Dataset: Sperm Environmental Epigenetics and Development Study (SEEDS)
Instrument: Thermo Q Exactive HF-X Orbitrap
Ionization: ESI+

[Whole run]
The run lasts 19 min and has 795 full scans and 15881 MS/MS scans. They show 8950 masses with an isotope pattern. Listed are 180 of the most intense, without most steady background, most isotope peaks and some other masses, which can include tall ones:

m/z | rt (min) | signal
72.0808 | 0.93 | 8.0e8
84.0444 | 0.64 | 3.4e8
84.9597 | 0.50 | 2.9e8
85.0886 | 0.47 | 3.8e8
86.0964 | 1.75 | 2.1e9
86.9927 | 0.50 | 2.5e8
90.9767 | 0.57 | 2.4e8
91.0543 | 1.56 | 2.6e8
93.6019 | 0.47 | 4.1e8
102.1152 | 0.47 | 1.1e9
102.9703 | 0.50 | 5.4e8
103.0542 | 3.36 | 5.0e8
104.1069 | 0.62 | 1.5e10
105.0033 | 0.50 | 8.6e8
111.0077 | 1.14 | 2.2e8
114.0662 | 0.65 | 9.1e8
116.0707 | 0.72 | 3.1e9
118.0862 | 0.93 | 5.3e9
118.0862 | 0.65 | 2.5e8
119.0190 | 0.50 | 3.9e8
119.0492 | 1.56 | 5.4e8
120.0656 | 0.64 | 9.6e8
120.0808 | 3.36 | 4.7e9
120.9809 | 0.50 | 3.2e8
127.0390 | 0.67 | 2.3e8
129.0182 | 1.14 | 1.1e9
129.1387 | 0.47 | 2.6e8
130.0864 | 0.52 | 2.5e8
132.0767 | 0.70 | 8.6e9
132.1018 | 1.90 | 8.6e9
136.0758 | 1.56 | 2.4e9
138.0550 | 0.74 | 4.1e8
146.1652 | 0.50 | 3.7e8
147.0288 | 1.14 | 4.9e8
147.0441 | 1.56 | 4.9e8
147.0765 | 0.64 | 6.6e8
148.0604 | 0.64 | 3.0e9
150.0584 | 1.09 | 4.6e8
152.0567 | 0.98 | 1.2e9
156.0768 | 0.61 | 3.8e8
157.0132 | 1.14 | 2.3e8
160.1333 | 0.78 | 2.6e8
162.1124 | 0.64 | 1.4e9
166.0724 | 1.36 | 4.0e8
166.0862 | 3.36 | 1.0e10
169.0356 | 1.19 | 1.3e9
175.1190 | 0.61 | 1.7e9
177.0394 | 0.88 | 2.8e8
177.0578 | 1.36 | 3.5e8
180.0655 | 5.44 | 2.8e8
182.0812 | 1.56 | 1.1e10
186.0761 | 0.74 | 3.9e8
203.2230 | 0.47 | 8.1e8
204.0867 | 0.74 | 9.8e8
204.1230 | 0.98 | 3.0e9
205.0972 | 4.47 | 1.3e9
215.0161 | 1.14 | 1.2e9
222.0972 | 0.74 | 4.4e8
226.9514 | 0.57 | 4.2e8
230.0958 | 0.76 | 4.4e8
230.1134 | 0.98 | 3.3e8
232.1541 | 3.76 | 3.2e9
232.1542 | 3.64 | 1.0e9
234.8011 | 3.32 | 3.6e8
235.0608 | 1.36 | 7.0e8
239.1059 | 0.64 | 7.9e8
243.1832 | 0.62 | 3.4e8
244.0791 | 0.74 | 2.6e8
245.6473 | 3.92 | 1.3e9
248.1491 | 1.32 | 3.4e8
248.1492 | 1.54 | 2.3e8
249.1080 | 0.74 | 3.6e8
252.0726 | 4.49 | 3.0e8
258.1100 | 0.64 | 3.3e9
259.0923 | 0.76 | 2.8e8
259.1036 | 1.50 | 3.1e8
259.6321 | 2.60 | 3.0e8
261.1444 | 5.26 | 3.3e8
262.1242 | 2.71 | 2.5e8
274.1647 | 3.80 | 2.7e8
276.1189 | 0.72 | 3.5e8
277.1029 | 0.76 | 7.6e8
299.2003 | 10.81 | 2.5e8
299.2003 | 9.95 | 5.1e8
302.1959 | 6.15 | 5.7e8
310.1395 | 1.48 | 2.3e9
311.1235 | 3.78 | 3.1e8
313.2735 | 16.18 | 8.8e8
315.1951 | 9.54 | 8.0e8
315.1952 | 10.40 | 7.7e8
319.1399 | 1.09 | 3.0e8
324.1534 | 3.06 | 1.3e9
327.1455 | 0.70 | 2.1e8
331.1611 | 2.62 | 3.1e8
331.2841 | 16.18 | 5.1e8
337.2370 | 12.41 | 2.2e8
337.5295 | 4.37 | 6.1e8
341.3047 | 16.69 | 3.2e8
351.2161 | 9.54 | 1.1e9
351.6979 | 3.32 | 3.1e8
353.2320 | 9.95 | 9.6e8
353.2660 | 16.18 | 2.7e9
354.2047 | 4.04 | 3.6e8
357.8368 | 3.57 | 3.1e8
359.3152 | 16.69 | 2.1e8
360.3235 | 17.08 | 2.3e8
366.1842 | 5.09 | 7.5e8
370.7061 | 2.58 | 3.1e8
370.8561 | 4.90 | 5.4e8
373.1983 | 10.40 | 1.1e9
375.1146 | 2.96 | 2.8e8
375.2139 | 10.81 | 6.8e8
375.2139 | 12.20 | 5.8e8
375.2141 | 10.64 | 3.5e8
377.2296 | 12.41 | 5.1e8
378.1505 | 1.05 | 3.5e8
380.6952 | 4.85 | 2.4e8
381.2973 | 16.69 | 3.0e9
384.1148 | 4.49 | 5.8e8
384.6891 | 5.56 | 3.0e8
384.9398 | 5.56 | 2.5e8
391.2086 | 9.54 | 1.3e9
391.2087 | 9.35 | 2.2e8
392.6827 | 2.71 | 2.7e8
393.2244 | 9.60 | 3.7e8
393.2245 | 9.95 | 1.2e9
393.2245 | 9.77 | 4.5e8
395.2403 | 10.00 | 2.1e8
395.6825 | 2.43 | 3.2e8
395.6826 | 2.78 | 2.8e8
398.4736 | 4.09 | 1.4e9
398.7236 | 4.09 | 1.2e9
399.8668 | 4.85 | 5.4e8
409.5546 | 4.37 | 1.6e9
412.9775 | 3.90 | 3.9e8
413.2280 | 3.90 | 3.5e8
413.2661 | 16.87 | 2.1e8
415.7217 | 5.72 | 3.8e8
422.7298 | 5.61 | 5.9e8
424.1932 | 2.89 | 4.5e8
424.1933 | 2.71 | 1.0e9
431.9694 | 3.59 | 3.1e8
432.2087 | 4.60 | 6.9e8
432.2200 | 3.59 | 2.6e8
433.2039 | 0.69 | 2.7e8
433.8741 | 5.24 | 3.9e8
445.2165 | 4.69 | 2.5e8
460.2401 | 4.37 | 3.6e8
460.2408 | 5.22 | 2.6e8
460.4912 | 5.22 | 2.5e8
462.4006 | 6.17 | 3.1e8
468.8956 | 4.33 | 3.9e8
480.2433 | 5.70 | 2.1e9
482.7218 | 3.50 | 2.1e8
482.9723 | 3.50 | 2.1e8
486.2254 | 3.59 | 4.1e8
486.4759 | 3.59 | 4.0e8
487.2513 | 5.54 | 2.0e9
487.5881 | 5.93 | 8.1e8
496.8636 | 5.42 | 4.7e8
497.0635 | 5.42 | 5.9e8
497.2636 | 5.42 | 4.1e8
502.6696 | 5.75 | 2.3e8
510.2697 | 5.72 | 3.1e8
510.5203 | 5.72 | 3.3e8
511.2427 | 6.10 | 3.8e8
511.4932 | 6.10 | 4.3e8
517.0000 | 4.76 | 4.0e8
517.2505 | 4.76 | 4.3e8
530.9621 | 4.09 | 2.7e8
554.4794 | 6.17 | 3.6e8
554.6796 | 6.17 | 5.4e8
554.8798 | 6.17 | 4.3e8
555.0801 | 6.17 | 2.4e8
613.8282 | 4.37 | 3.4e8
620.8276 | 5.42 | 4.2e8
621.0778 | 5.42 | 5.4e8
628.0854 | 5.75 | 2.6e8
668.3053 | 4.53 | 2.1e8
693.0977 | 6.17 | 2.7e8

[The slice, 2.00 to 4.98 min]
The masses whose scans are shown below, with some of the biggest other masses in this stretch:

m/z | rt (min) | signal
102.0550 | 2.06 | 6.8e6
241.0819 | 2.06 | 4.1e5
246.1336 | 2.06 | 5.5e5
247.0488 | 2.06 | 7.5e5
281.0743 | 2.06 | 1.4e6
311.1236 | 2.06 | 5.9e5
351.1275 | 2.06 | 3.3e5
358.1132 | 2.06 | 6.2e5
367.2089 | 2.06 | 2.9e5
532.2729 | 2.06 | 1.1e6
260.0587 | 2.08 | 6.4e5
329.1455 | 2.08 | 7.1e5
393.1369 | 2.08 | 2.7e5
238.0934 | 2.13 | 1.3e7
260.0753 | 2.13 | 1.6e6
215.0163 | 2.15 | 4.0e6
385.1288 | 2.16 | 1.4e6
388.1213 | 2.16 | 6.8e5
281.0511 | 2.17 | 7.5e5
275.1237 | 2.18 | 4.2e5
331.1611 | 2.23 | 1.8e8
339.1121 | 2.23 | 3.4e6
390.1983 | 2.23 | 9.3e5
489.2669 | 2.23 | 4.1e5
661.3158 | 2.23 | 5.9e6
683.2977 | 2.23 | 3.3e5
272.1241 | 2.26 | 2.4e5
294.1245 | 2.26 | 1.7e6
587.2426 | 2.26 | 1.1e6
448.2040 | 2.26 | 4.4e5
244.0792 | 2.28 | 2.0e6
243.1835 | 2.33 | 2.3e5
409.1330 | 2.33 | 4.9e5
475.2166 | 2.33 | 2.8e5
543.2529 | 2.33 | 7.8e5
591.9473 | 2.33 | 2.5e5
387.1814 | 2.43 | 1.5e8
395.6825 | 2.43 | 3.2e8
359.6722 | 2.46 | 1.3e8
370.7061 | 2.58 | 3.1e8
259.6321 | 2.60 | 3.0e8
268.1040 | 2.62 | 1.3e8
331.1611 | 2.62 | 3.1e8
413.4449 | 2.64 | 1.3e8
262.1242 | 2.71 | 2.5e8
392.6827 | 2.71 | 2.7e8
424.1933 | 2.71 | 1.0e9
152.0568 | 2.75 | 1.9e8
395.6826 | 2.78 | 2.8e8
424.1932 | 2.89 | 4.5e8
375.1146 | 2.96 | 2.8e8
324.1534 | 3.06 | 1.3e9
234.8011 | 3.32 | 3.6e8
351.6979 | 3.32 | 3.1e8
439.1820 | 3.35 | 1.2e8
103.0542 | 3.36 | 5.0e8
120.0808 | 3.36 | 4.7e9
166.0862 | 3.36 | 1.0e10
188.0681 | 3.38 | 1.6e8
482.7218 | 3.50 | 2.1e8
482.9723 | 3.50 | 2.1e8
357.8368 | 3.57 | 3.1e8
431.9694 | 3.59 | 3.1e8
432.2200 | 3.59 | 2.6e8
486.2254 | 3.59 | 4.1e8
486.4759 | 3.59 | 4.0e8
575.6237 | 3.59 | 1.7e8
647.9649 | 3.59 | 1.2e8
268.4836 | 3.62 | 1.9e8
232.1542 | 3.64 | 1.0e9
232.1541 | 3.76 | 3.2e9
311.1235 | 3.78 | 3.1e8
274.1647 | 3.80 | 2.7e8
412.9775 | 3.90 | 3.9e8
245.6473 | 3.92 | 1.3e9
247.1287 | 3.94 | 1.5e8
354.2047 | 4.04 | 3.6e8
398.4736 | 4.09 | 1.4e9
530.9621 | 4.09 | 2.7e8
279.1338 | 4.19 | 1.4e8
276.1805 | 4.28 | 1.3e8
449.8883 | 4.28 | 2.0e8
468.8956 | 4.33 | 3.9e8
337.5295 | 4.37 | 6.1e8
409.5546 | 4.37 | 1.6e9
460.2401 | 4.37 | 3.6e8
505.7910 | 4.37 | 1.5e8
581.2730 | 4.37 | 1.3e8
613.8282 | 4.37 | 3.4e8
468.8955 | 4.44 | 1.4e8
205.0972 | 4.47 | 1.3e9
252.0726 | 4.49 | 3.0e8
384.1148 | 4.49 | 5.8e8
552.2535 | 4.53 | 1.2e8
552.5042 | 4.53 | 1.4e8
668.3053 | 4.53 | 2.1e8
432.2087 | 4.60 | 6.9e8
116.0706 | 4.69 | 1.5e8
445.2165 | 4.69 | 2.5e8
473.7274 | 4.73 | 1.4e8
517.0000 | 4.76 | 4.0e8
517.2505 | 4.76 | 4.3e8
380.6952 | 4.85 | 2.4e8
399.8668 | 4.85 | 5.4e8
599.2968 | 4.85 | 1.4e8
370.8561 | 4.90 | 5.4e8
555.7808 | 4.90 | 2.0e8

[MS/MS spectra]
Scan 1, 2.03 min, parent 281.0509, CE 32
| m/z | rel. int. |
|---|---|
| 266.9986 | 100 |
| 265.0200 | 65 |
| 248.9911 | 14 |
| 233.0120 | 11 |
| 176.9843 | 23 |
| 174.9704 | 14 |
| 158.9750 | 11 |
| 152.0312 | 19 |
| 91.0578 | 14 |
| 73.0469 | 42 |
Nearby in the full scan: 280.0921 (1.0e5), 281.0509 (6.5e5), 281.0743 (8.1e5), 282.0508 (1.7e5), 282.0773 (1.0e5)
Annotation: Likely siloxane background ion. Estimated probability 0.95. The spectrum may be mixed.

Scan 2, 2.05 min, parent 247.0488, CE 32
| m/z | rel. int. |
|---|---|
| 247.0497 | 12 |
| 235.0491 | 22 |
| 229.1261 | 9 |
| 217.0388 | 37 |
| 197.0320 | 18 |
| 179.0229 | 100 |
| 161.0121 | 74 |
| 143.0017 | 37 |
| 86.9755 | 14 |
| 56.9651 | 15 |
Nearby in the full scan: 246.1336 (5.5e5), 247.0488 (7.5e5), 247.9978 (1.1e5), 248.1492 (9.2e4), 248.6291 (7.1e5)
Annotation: Likely metal adduct ion. Estimated probability 0.79.

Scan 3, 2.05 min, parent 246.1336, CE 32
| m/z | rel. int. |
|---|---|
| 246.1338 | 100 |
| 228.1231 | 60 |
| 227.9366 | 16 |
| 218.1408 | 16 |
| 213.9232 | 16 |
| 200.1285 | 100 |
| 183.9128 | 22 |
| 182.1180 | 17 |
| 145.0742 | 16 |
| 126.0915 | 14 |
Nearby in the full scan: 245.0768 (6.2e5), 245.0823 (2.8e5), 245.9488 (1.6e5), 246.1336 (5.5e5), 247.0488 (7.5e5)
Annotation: Tentative composition C11H20NO5+. Estimated probability 0.81. Class: Carboxylic acids and derivatives.
Peaks: m/z 246.1338 C11H20NO5+ precursor | m/z 228.1231 C11H18NO4+ (H2O lost) | m/z 200.1285 C10H18NO3+ (CH2O2 lost) | m/z 182.1180 C10H16NO2+ (CH2O2 + H2O lost) | m/z 126.0915 C7H12NO+ (C4H8O4 lost)

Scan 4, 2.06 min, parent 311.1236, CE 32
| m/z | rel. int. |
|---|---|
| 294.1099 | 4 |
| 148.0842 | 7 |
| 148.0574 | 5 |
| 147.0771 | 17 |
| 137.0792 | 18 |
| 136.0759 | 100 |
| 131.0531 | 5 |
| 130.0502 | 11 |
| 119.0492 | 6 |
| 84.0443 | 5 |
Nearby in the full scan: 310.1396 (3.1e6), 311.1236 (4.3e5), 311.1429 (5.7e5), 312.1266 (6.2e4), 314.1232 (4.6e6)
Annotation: [M+H]+ of C14H18N2O6; a weak lead is tyrosylglutamic acid, NC(Cc1ccc(O)cc1)C(=O)NC(CCC(=O)O)C(=O)O or something close to it. Estimated probability 0.67. The spectrum may be mixed.
Peaks: m/z 147.0771 C5H11N2O3+ (C9H8O3 lost) | m/z 136.0759 C8H10NO+ (C6H9NO5 lost) | m/z 130.0502 C5H8NO3+ (C9H11NO3 lost) | m/z 119.0492 C8H7O+ (C6H12N2O5 lost) | m/z 84.0443 C4H6NO+

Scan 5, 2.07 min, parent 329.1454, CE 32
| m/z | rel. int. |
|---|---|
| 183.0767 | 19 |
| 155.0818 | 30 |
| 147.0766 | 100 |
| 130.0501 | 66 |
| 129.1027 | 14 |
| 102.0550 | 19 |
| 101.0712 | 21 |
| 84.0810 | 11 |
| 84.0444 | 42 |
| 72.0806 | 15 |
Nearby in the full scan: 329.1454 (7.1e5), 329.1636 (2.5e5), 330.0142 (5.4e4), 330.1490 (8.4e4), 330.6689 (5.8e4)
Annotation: Ion formula C13H21N4O6+; adduct and structure open. Estimated probability 1.00.
Peaks: m/z 183.0767 C8H11N2O3+ (C5H10N2O3 lost) | m/z 155.0818 C7H11N2O2+ (C6H10N2O4 lost) | m/z 147.0766 C5H11N2O3+ (C8H10N2O3 lost) | m/z 130.0501 C5H8NO3+ (C8H13N3O3 lost) | m/z 129.1027 C6H13N2O+ | m/z 102.0550 C4H8NO2+ | m/z 101.0712 C4H9N2O+ | m/z 84.0810 C5H10N+ | m/z 84.0444 C4H6NO+ | m/z 72.0806 C4H10N+
Chance of each structure: CC(NC(=O)C1CCC(=O)N1)C(=O)NC(CCC(N)=O)C(=O)O as [M+H]+ (in silico): 0.08 | Glu-Ala-Gln, CC(NC(=O)C(N)CCC(=O)O)C(=O)NC(CCC(N)=O)C(=O)O as [M+H-H2O]+: 0.07 | something else: 0.85

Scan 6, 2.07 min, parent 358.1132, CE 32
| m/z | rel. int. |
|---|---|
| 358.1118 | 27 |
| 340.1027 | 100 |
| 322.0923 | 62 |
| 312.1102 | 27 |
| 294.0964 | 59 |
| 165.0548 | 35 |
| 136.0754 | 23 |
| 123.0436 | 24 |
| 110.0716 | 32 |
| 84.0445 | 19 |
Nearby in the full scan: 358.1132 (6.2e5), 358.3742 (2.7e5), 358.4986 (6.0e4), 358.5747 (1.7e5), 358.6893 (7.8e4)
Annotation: Likely formula C15H19NO9 ([M+H]+, ion C15H20NO9+). Estimated probability 0.98. Class: Carboxylic acids and derivatives.
Peaks: m/z 358.1118 C15H20NO9+ precursor | m/z 340.1027 C15H18NO8+ (H2O lost) | m/z 322.0923 C15H16NO7+ (2 H2O lost) | m/z 294.0964 C14H16NO6+ (CH2O2 + H2O lost) | m/z 165.0548 C9H9O3+ (C6H11NO6 lost) | m/z 136.0754 C8H10NO+ | m/z 123.0436 C7H7O2+ | m/z 84.0445 C4H6NO+

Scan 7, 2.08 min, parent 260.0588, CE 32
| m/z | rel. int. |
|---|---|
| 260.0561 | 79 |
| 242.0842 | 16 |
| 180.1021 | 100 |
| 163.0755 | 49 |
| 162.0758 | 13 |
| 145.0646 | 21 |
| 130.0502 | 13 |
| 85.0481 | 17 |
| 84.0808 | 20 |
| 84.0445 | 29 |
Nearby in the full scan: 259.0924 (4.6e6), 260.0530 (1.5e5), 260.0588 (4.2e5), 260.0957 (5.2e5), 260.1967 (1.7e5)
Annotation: Mass differences fit SO3 to 180.1021. By mass alone: 130.0502 C5H8NO3+, 84.0808 C5H10N+, 84.0445 C4H6NO+. Ranked ion formulas (unconfirmed): C10H14NO5S+, score 0.24. The spectrum may be mixed.

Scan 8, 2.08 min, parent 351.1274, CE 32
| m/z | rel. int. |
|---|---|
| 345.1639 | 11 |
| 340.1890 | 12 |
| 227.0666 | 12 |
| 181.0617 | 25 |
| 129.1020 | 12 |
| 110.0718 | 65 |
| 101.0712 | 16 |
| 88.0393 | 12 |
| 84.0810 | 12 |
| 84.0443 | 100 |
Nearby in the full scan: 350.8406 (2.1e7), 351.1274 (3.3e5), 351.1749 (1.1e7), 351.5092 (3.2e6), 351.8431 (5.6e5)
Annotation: Tentative composition C13H20N4NaO6+. This scan alone may not settle the call. Estimated probability 0.78. The spectrum may be mixed.
Peaks: m/z 227.0666 C9H11N2O5+ (C4H9N2NaO lost) | m/z 129.1020 C6H13N2O+ | m/z 110.0718 C5H8N3+ | m/z 101.0712 C4H9N2O+ | m/z 88.0393 C3H6NO2+ | m/z 84.0810 C5H10N+ | m/z 84.0443 C4H6NO+

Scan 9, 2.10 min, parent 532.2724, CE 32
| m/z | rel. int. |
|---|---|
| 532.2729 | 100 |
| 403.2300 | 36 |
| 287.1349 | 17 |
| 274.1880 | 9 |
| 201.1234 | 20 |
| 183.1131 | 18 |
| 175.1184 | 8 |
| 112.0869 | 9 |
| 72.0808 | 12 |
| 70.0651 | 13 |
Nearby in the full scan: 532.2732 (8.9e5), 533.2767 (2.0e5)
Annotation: Likely formula C21H37N7O9 ([M+H]+, ion C21H38N7O9+). Estimated probability 1.00. Class: Polypeptides.
Peaks: m/z 532.2729 C21H38N7O9+ precursor | m/z 403.2300 C16H31N6O6+ (C5H7NO3 lost) | m/z 287.1349 C11H19N4O5+ | m/z 274.1880 C11H24N5O3+ | m/z 201.1234 C9H17N2O3+ | m/z 183.1131 C9H15N2O2+ | m/z 175.1184 C6H15N4O2+ | m/z 112.0869 C5H10N3+ | m/z 72.0808 C4H10N+ | m/z 70.0651 C4H8N+
Chance of each structure for C21H37N7O9 [M+H]+: CC(C)C(NC(=O)C(N)CCC(=O)O)C(=O)NC(CCCNC(=N)N)C(=O)NC(CCC(=O)O)C(=O)O (in silico): 0.11 | something else: 0.89

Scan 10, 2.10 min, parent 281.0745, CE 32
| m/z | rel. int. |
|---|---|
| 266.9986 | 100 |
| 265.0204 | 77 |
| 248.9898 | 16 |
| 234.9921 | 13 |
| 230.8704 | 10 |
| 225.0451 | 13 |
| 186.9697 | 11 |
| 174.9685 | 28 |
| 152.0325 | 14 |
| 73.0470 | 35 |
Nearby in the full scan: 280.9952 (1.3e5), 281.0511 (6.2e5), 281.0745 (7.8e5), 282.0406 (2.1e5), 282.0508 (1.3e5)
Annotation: Ion formula C10H14N2NaO6+; adduct and structure open. This ion alone may not settle the call. The spectrum may be mixed.

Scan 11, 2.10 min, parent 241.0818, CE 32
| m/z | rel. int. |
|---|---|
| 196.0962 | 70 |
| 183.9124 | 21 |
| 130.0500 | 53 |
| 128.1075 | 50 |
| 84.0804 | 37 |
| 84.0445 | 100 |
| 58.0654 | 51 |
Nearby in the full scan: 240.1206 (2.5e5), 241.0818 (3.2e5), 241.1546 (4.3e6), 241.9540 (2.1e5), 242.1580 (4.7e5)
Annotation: Ion formula C10H13N2O5+; adduct and structure open. This scan alone may not settle the call. Estimated probability 0.97. The spectrum may be mixed.
Peaks: m/z 130.0500 C5H8NO3+ (C5H5NO2 lost) | m/z 84.0804 C5H10N+ (C5H3NO5 lost) | m/z 84.0445 C4H6NO+ (C6H7NO4 lost) | m/z 58.0654 C3H8N+ (C7H5NO5 lost)
Chance of each structure for C10H14N2O6 [M+H-H2O]+: PyroGlu-Glu, O=C(O)CCC(NC(=O)C1CCC(=O)N1)C(=O)O: 0.19 | O=C(O)CCC1N=C(O)C(CCC(=O)O)N=C1O: 0.04 | NC(CCC(=O)O)C(=O)N1C(=O)CCC1C(=O)O (in silico): 0.03 | something else: 0.74

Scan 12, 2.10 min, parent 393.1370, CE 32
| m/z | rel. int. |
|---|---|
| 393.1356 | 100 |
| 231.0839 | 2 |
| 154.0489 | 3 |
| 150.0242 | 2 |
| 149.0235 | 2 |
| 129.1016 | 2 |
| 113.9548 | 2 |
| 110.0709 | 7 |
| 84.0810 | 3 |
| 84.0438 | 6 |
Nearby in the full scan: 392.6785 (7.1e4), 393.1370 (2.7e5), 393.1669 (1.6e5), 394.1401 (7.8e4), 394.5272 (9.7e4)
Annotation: Mass differences fit C6H10O5 to 231.0839. By mass alone: 110.0709 C5H8N3+, 84.0810 C5H10N+.

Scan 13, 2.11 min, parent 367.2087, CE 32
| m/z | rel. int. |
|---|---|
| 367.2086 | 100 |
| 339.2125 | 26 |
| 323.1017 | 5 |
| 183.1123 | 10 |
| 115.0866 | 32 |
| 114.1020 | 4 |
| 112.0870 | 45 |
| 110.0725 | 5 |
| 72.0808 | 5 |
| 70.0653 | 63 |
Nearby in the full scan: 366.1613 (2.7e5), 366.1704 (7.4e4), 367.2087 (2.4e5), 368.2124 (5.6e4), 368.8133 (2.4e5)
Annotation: Tentative composition C16H27N6O4+. Estimated probability 0.79.
Peaks: m/z 367.2086 C16H27N6O4+ precursor | m/z 183.1123 C9H15N2O2+ (C7H12N4O2 lost) | m/z 115.0866 C5H11N2O+ | m/z 114.1020 C5H12N3+ | m/z 112.0870 C5H10N3+ | m/z 72.0808 C4H10N+ | m/z 70.0653 C4H8N+

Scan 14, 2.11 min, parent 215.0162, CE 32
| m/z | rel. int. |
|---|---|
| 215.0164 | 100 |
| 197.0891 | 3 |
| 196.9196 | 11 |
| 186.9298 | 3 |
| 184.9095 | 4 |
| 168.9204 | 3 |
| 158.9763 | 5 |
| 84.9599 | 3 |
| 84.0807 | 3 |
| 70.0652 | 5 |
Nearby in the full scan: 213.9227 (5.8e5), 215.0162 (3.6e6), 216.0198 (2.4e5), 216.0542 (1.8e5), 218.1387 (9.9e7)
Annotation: Likely inorganic or metal-containing ion. This scan alone may not settle the call. Estimated probability 0.78.

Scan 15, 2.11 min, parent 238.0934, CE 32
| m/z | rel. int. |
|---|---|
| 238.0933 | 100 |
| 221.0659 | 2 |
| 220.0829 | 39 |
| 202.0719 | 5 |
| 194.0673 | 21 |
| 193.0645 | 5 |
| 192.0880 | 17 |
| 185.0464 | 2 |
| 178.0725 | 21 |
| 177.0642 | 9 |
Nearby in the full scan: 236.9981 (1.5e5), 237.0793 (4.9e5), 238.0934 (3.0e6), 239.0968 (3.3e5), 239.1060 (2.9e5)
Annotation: [M+H]+, C9H11N5O3, CC(O)C(O)c1cnc2[nH]c(N)nc(=O)c2n1, Biopterin [level 2].
Peaks: m/z 238.0933 C9H12N5O3+ precursor | m/z 220.0829 C9H10N5O2+ (H2O lost) | m/z 202.0719 C9H8N5O+ (2 H2O lost) | m/z 194.0673 C7H8N5O2+ (C2H4O lost) | m/z 192.0880 C8H10N5O+ (CH2O2 lost) | m/z 185.0464 C9H5N4O+ (2 H2O + NH3 lost) | m/z 178.0725 C7H8N5O+ (C2H4O2 lost) | m/z 177.0642 C7H7N5O+•

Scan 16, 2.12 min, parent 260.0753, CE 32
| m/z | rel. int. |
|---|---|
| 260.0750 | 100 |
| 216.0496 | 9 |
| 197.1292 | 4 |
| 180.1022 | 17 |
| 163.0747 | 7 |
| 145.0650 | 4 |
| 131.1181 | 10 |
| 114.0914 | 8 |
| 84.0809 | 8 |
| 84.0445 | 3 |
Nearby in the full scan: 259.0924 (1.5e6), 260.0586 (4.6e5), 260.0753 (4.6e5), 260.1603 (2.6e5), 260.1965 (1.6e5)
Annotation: Elutes with scan 15, and together they fit one molecule, C9H11N5O3, as [M+H]+ there and [M+Na]+ here. The ion is then C9H11N5NaO3+.

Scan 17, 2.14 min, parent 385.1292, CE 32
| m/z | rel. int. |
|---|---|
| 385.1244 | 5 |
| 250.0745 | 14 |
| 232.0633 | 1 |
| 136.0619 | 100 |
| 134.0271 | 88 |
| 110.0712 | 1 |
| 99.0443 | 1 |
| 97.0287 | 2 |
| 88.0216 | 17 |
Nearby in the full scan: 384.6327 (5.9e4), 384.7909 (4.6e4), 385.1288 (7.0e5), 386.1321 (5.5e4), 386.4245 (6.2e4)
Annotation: Neutral formula C14H20N6O5S ([M+H]+); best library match S-adenosylhomocysteine, SMILES Nc1ncnc2c1ncn2C1OC(CSCCC(N)C(=O)O)C(O)C1O.
Peaks: m/z 250.0745 C9H16NO5S+ from *C1OC(CSCCC(N)C(=O)O)C(O)C1O | m/z 232.0633 C9H14NO4S+ (C5H7N5O lost) | m/z 136.0619 C5H6N5+ protonated adenine | m/z 134.0271 C4H8NO2S+ from *SCCC(N)C(=O)O | m/z 99.0443 C5H7O2+ | m/z 97.0287 C5H5O2+ | m/z 88.0216 C3H6NS+

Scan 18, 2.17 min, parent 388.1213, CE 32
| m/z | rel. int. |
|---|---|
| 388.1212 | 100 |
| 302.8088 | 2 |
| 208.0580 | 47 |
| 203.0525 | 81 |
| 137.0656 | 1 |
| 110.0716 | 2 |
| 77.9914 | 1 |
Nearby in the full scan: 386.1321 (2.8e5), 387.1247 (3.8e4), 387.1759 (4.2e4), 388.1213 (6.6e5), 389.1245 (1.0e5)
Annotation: Likely formula C14H23NO10 ([M+Na]+, ion C14H23NNaO10+). Estimated probability 0.95.
Peaks: m/z 388.1212 C14H23NNaO10+ precursor | m/z 208.0580 C8H11NNaO4+ (C6H12O6 lost) | m/z 203.0525 C6H12NaO6+ (C8H11NO4 lost)

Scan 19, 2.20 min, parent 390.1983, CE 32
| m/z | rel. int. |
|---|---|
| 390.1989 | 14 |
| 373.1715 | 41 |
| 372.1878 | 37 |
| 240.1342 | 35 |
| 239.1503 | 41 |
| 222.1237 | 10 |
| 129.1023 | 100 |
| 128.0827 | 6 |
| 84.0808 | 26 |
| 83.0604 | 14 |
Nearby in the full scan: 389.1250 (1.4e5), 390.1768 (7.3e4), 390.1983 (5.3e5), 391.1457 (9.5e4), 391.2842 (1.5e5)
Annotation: Likely formula C15H27N5O7 ([M+H]+, ion C15H28N5O7+). Estimated probability 1.00.
Peaks: m/z 390.1989 C15H28N5O7+ precursor | m/z 373.1715 C15H25N4O7+ (NH3 lost) | m/z 372.1878 C15H26N5O6+ (H2O lost) | m/z 240.1342 C11H18N3O3+ (C4H10N2O4 lost) | m/z 239.1503 C11H19N4O2+ (C4H9NO5 lost) | m/z 222.1237 C11H16N3O2+ (C4H12N2O5 lost) | m/z 129.1023 C6H13N2O+ | m/z 128.0827 C5H10N3O+ | m/z 84.0808 C5H10N+ | m/z 83.0604 C4H7N2+
Chance of each structure for C15H27N5O7 [M+H]+: Gln-Lys-Asp, NCCCCC(NC(=O)C(N)CCC(N)=O)C(=O)NC(CC(=O)O)C(=O)O: 0.48 | something else: 0.52

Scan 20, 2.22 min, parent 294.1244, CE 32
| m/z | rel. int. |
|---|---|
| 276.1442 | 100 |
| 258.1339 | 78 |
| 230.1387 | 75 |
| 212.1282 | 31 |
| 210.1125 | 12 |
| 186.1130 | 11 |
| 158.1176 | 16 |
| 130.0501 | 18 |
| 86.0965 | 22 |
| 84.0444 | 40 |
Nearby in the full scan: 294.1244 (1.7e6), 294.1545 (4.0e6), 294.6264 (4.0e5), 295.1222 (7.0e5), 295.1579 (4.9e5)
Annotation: By mass alone: 86.0965 C5H12N+, 84.0444 C4H6NO+. The spectrum may be mixed.

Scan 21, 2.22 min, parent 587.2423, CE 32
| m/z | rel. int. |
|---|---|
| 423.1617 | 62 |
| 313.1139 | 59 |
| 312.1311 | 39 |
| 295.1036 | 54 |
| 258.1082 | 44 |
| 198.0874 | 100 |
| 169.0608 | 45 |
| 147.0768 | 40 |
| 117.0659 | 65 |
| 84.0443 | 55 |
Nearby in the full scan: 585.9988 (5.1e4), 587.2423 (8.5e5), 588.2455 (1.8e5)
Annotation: By mass alone: 169.0608 C7H9N2O3+, 147.0768 C5H11N2O3+, 117.0659 C4H9N2O2+, 84.0443 C4H6NO+. Ranked ion formulas (unconfirmed): C22H35N8O11+, score 0.10.

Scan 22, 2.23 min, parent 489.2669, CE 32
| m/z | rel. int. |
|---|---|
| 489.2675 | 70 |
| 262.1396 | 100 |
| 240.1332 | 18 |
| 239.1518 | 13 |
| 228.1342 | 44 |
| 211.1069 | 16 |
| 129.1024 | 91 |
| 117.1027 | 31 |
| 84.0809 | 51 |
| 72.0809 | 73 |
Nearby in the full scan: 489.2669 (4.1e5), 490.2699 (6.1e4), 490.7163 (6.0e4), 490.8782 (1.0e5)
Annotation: Likely formula C20H36N6O8 ([M+H]+, ion C20H37N6O8+). Estimated probability 1.00.
Peaks: m/z 489.2675 C20H37N6O8+ precursor | m/z 262.1396 C10H20N3O5+ | m/z 240.1332 C9H16N6O2+• | m/z 239.1518 C13H21NO3+• | m/z 228.1342 C10H18N3O3+ | m/z 129.1024 C6H13N2O+ | m/z 117.1027 C5H13N2O+ | m/z 84.0809 C5H10N+ | m/z 72.0809 C4H10N+
Chance of each structure for C20H36N6O8 [M+H]+: CC(C)C(N)C(=O)NC(CCC(N)=O)C(=O)NC(CCCCN)C(=O)NC(CC(=O)O)C(=O)O (in silico): 0.17 | something else: 0.83

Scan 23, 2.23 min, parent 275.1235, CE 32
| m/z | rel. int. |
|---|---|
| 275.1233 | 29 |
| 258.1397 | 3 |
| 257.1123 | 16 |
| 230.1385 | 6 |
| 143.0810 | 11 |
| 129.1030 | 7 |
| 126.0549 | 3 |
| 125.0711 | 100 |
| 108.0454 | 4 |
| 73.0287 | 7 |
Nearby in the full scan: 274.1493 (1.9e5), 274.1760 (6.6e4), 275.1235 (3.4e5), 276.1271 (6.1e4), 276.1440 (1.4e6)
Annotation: Likely formula C11H18N2O6 ([M+H]+, ion C11H19N2O6+). Estimated probability 0.97.
Peaks: m/z 275.1233 C11H19N2O6+ precursor | m/z 143.0810 C6H11N2O2+ (C5H8O4 lost) | m/z 129.1030 C6H13N2O+ (C5H6O5 lost) | m/z 125.0711 C6H9N2O+ (C5H10O5 lost) | m/z 108.0454 C6H6NO+ (C5H13NO5 lost) | m/z 73.0287 C3H5O2+

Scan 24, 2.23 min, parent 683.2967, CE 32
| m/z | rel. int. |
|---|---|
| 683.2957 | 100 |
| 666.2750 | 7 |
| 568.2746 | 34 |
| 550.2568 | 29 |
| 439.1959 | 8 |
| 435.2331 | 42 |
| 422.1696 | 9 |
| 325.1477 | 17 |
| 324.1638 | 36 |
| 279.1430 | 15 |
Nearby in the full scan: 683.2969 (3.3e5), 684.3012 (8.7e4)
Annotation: Likely formula C26H44N8O12 ([M+Na]+, ion C26H44N8NaO12+). Estimated probability 0.98. Class: Carboxylic acids and derivatives.
Peaks: m/z 683.2957 C26H44N8NaO12+ precursor | m/z 568.2746 C24H38N7O9+ (C2H6NNaO3 lost)

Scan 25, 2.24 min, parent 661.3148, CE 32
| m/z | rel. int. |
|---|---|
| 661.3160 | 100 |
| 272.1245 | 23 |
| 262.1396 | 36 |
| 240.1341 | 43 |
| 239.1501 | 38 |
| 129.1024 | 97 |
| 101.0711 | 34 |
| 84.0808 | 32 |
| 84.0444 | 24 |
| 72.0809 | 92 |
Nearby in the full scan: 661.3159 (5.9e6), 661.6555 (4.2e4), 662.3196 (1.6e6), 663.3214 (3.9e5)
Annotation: Elutes with scan 24, and together they fit one molecule, C26H44N8O12, as [M+Na]+ there and [M+H]+ here. The ion is then C26H45N8O12+.
Peaks: m/z 661.3160 C26H45N8O12+ precursor | m/z 272.1245 C11H18N3O5+ | m/z 262.1396 C10H20N3O5+ | m/z 240.1341 C11H18N3O3+ | m/z 239.1501 C11H19N4O2+ | m/z 129.1024 C6H13N2O+ | m/z 101.0711 C4H9N2O+ | m/z 84.0808 C5H10N+ | m/z 84.0444 C4H6NO+ | m/z 72.0809 C4H10N+
Chance of each structure for C26H44N8O12 [M+H]+: CC(C)C(NC(=O)CNC(=O)C(N)CC(=O)O)C(=O)NC(CCC(N)=O)C(=O)NC(CCCCN)C(=O)NC(CC(=O)O)C(=O)O (in silico): 0.11 | something else: 0.89

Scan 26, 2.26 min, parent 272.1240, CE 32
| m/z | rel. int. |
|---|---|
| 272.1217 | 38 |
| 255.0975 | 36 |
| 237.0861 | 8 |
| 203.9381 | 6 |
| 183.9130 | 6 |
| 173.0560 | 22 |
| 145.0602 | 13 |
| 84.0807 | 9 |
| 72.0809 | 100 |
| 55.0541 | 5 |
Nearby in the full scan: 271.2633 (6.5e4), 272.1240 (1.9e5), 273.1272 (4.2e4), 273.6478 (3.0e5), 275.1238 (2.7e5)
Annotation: Ion formula C11H18N3O5+; adduct and structure open. Estimated probability 1.00.
Peaks: m/z 272.1217 C11H18N3O5+ precursor | m/z 255.0975 C11H15N2O5+ (NH3 lost) | m/z 173.0560 C6H9N2O4+ (C5H9NO lost) | m/z 145.0602 C5H9N2O3+ (C6H9NO2 lost) | m/z 84.0807 C5H10N+ (C6H8N2O5 lost) | m/z 72.0809 C4H10N+ | m/z 55.0541 C4H7+

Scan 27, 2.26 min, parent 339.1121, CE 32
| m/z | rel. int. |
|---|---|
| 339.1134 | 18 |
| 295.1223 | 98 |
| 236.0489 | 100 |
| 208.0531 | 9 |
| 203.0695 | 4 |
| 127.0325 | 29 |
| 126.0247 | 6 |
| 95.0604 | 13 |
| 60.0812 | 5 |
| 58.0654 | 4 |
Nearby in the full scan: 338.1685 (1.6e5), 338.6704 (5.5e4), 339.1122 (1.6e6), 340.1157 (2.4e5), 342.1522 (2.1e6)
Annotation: Tentative composition C14H19N4O4S+. Estimated probability 0.85.
Peaks: m/z 339.1134 C14H19N4O4S+ precursor | m/z 295.1223 C13H19N4O2S+ (CO2 lost) | m/z 236.0489 C10H10N3O2S+ (C4H9NO2 lost) | m/z 208.0531 C9H10N3OS+ (C5H9NO3 lost) | m/z 127.0325 C5H7N2S+ | m/z 95.0604 C5H7N2+ | m/z 60.0812 C3H10N+

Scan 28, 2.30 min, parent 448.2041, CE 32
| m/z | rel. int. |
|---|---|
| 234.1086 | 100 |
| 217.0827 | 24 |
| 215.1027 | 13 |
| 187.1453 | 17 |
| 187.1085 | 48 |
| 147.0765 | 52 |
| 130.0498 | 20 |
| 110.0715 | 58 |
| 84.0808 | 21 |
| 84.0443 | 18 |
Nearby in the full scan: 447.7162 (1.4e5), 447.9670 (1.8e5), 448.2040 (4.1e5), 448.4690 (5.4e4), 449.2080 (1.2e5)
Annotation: Likely formula C17H29N5O9 ([M+H]+, ion C17H30N5O9+). Estimated probability 0.98. Class: Polypeptides.
Peaks: m/z 234.1086 C8H16N3O5+ | m/z 217.0827 C8H13N2O5+ | m/z 215.1027 C9H15N2O4+ | m/z 187.1085 C8H15N2O3+ | m/z 147.0765 C5H11N2O3+ | m/z 130.0498 C5H8NO3+ | m/z 110.0715 C5H8N3+ | m/z 84.0808 C5H10N+ | m/z 84.0443 C4H6NO+
Chance of each structure for C17H29N5O9 [M+H]+: CC(C)C(NC(=O)C(N)CC(=O)O)C(=O)NC(CO)C(=O)NC(CCC(N)=O)C(=O)O (in silico): 0.15 | something else: 0.85

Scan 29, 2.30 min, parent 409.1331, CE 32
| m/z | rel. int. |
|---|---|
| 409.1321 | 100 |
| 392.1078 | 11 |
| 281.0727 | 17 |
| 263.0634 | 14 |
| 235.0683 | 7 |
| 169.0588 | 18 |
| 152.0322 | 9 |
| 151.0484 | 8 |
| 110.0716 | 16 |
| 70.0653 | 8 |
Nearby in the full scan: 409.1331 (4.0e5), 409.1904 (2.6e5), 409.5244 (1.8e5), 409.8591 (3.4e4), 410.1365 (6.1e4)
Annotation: Likely formula C15H22N4O8 ([M+Na]+, ion C15H22N4NaO8+). Estimated probability 0.97.
Peaks: m/z 409.1321 C15H22N4NaO8+ precursor | m/z 392.1078 C15H19N3NaO8+ (NH3 lost) | m/z 281.0727 C7H13N4O8+ (C8H9Na lost) | m/z 263.0634 C10H12N2NaO5+ (C5H10N2O3 lost) | m/z 169.0588 C5H10N2NaO3+ | m/z 152.0322 C5H7NNaO3+ | m/z 151.0484 C5H8N2NaO2+ | m/z 110.0716 C5H8N3+ | m/z 70.0653 C4H8N+
Chance of each structure for C15H22N4O8 [M+Na]+: NC(=O)CCC(NC(=O)C(CCC(=O)O)NC(=O)C1CCC(=O)N1)C(=O)O (in silico): 0.19 | something else: 0.81

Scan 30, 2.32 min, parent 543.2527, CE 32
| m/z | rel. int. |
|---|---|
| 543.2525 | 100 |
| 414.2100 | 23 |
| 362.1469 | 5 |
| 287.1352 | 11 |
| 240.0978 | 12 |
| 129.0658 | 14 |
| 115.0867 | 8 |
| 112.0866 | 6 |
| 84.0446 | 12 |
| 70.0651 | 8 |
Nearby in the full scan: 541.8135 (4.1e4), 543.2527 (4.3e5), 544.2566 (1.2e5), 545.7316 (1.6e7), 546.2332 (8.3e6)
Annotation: Likely formula C21H34N8O9 ([M+H]+, ion C21H35N8O9+). Estimated probability 0.99. Class: Polypeptides.
Peaks: m/z 543.2525 C21H35N8O9+ precursor | m/z 414.2100 C16H28N7O6+ (C5H7NO3 lost) | m/z 362.1469 C16H20N5O5+ (C5H15N3O4 lost) | m/z 287.1352 C11H19N4O5+ | m/z 240.0978 C10H14N3O4+ | m/z 129.0658 C5H9N2O2+ | m/z 115.0867 C5H11N2O+ | m/z 112.0866 C5H10N3+ | m/z 84.0446 C4H6NO+ | m/z 70.0651 C4H8N+
Chance of each structure for C21H34N8O9 [M+H]+: N=C(N)NCCCC(NC(=O)C(CCC(N)=O)NC(=O)C1CCC(=O)N1)C(=O)NC(CCC(=O)O)C(=O)O (in silico): 0.22 | something else: 0.78

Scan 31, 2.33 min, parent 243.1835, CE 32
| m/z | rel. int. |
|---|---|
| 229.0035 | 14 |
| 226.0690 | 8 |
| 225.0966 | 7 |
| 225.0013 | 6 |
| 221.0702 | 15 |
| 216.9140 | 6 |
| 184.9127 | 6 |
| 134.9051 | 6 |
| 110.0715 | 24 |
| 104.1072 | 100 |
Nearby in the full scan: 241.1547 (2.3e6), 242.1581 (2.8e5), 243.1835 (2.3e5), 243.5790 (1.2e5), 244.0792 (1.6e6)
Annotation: By mass alone: 110.0715 C5H8N3+, 104.1072 C5H14NO+.

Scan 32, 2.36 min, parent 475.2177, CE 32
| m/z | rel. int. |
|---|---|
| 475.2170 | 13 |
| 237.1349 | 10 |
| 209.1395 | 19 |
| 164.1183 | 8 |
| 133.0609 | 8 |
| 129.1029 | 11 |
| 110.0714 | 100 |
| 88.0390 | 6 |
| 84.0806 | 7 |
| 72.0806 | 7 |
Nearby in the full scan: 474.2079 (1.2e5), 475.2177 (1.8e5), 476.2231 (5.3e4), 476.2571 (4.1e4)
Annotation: By mass alone: 164.1183 C9H14N3+, 129.1029 C6H13N2O+, 110.0714 C5H8N3+, 88.0390 C3H6NO2+, 84.0806 C5H10N+, 72.0806 C4H10N+.

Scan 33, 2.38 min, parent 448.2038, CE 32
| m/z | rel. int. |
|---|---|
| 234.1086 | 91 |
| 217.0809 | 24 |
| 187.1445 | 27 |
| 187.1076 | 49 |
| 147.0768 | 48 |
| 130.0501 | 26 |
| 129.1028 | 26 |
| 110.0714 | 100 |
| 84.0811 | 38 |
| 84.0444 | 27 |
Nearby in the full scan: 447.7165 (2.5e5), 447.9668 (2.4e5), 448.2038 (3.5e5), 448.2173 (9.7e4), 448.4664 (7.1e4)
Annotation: Likely formula C17H29N5O9 ([M+H]+, ion C17H30N5O9+). Estimated probability 0.98. Class: Polypeptides.
Peaks: m/z 234.1086 C8H16N3O5+ | m/z 217.0809 C6H11N5O4+• | m/z 187.1445 C9H19N2O2+ | m/z 187.1076 C8H15N2O3+ | m/z 147.0768 C5H11N2O3+ | m/z 130.0501 C5H8NO3+ | m/z 129.1028 C6H13N2O+ | m/z 110.0714 C5H8N3+ | m/z 84.0811 C5H10N+ | m/z 84.0444 C4H6NO+
Chance of each structure for C17H29N5O9 [M+H]+: CC(C)C(NC(=O)C(N)CC(=O)O)C(=O)NC(CO)C(=O)NC(CCC(N)=O)C(=O)O (in silico): 0.15 | something else: 0.85

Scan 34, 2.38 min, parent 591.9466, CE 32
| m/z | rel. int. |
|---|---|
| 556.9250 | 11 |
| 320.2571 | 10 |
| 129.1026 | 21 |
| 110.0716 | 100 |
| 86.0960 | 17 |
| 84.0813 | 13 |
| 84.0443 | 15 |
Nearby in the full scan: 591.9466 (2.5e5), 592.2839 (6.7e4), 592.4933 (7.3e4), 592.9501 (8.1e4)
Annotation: By mass alone: 129.1026 C6H13N2O+, 110.0716 C5H8N3+, 86.0960 C5H12N+, 84.0813 C5H10N+, 84.0443 C4H6NO+.

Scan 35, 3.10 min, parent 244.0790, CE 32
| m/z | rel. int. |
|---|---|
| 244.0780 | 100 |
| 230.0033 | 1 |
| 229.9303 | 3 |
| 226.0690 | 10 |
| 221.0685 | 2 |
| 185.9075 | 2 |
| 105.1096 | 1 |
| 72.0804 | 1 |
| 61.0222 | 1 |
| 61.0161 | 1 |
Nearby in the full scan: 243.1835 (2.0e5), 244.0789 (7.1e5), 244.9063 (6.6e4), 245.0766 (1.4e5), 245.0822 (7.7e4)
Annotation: Likely formula C8H15NO6 ([M+Na]+, ion C8H15NNaO6+). Estimated probability 0.93.
Peaks: m/z 244.0780 C8H15NNaO6+ precursor | m/z 226.0690 C8H13NNaO5+ (H2O lost) | m/z 72.0804 C4H10N+ (C4H5NaO6 lost)

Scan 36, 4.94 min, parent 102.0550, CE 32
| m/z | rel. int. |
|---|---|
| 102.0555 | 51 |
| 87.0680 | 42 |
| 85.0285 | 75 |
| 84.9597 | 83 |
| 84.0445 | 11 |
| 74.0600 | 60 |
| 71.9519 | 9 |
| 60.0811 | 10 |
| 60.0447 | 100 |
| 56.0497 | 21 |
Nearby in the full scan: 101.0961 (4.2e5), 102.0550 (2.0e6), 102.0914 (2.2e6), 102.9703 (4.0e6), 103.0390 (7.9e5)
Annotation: Ion formula C4H8NO2+; adduct and structure open. Estimated probability 0.98.
Peaks: m/z 102.0555 C4H8NO2+ precursor | m/z 85.0285 C4H5O2+ (NH3 lost) | m/z 84.0445 C4H6NO+ (H2O lost) | m/z 74.0600 C3H8NO+ (CO lost) | m/z 60.0447 C2H6NO+ (C2H2O lost) | m/z 56.0497 C3H6N+ (CH2O2 lost)

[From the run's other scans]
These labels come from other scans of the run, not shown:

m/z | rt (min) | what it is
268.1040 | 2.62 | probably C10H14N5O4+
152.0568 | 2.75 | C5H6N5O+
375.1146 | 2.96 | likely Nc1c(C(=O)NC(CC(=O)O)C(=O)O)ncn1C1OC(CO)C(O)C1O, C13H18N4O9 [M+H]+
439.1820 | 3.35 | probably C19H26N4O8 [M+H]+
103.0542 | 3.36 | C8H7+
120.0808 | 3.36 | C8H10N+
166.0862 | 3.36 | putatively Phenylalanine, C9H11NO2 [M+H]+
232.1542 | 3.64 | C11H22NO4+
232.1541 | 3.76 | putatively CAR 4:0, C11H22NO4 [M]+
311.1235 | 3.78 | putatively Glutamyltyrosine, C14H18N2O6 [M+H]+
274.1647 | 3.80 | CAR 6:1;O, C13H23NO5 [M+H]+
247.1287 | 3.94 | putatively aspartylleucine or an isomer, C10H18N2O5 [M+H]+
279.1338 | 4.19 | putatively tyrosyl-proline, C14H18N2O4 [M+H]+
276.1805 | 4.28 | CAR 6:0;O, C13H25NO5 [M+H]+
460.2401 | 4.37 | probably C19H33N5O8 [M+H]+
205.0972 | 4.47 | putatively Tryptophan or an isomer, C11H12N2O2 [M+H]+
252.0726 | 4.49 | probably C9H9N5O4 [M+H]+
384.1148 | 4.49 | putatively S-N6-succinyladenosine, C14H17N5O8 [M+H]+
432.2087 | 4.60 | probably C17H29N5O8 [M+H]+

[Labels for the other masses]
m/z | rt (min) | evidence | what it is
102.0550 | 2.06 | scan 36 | C4H8NO2+
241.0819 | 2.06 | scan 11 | probably C10H13N2O5+ (the spectrum may be mixed)
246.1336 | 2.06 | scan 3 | tentatively C11H20NO5+
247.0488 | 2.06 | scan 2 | probably a metal adduct ion
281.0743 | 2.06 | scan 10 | probably C10H14N2NaO6+ (the spectrum may be mixed)
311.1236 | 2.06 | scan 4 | tentatively tyrosylglutamic acid or an isomer, C14H18N2O6 [M+H]+ (the spectrum may be mixed)
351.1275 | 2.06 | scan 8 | tentatively C13H20N4NaO6+ (the spectrum may be mixed)
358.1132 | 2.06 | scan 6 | probably C15H19NO9 [M+H]+
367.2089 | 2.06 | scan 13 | tentatively C16H27N6O4+
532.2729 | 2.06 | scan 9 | probably C21H37N7O9 [M+H]+
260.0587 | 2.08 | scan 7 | no label
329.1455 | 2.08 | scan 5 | C13H21N4O6+
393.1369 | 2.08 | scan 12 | no label
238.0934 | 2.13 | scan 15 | putatively Biopterin, C9H11N5O3 [M+H]+
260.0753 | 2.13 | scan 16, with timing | probably [M+Na]+ of the molecule that gives 238.0934 (putatively Biopterin)
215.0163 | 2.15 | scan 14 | probably an inorganic or metal-containing ion
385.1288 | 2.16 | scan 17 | putatively S-adenosylhomocysteine, C14H20N6O5S [M+H]+
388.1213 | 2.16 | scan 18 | probably C14H23NO10 [M+Na]+
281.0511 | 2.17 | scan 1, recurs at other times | probably a siloxane background ion (perhaps background, or a peak's tail)
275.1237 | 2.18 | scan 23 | probably C11H18N2O6 [M+H]+
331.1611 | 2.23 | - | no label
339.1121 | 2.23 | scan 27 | tentatively C14H19N4O4S+
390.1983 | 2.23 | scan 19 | probably C15H27N5O7 [M+H]+
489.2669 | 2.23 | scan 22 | probably C20H36N6O8 [M+H]+
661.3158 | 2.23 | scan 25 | probably C26H44N8O12 [M+H]+
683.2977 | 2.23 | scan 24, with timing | probably [M+Na]+ of the molecule that gives 661.3158 (C26H44N8O12)
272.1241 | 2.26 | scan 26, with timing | C11H18N3O5+, probably an in-source fragment of the molecule that gives 661.3158 (C26H44N8O12)
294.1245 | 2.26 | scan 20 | no label
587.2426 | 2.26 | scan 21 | no label
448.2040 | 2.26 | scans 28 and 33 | probably C17H29N5O9 [M+H]+
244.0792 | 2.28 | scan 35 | probably C8H15NO6 [M+Na]+
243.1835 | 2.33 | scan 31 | no label
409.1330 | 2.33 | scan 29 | probably C15H22N4O8 [M+Na]+
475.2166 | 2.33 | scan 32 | no label
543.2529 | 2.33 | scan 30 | probably C21H34N8O9 [M+H]+
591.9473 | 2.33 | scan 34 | no label
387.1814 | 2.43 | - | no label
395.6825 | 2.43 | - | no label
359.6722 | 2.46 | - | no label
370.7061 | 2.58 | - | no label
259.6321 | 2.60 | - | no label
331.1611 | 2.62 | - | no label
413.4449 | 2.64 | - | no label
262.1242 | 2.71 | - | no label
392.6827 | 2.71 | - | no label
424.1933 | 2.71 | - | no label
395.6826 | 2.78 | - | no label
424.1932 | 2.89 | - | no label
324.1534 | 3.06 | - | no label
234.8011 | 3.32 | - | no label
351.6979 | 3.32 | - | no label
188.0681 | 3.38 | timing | probably [M+Na]+ of the molecule that gives 166.0862 (putatively Phenylalanine)
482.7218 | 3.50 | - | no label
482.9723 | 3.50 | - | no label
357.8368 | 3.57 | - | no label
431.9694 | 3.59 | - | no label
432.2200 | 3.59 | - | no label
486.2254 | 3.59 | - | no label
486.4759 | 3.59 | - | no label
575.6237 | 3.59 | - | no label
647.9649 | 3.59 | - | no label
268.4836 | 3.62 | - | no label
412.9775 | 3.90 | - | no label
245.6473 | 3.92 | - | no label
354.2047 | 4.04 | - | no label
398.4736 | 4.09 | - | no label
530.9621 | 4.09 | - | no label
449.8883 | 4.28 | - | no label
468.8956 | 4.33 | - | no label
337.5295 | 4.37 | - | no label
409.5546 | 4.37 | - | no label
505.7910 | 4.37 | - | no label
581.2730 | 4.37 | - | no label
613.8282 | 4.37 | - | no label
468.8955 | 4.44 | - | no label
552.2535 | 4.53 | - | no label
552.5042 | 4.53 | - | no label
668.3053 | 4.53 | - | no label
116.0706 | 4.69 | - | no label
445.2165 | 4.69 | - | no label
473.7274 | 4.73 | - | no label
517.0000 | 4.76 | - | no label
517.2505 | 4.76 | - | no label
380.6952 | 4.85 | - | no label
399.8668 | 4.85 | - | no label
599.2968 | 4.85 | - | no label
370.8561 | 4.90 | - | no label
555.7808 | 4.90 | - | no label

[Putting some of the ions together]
- At 2.13 min, 2 masses probably come from one molecule, putatively Biopterin (C9H11N5O3): 238.0934 [M+H]+ and 260.0753 [M+Na]+.
- At 2.23 min, 3 masses probably come from one molecule, C26H44N8O12: 661.3158 [M+H]+, 683.2977 [M+Na]+ and 272.1241 fragment.
- At 3.36 min, 2 masses probably come from one molecule, putatively Phenylalanine (C9H11NO2): 166.0862 [M+H]+ and 188.0681 [M+Na]+.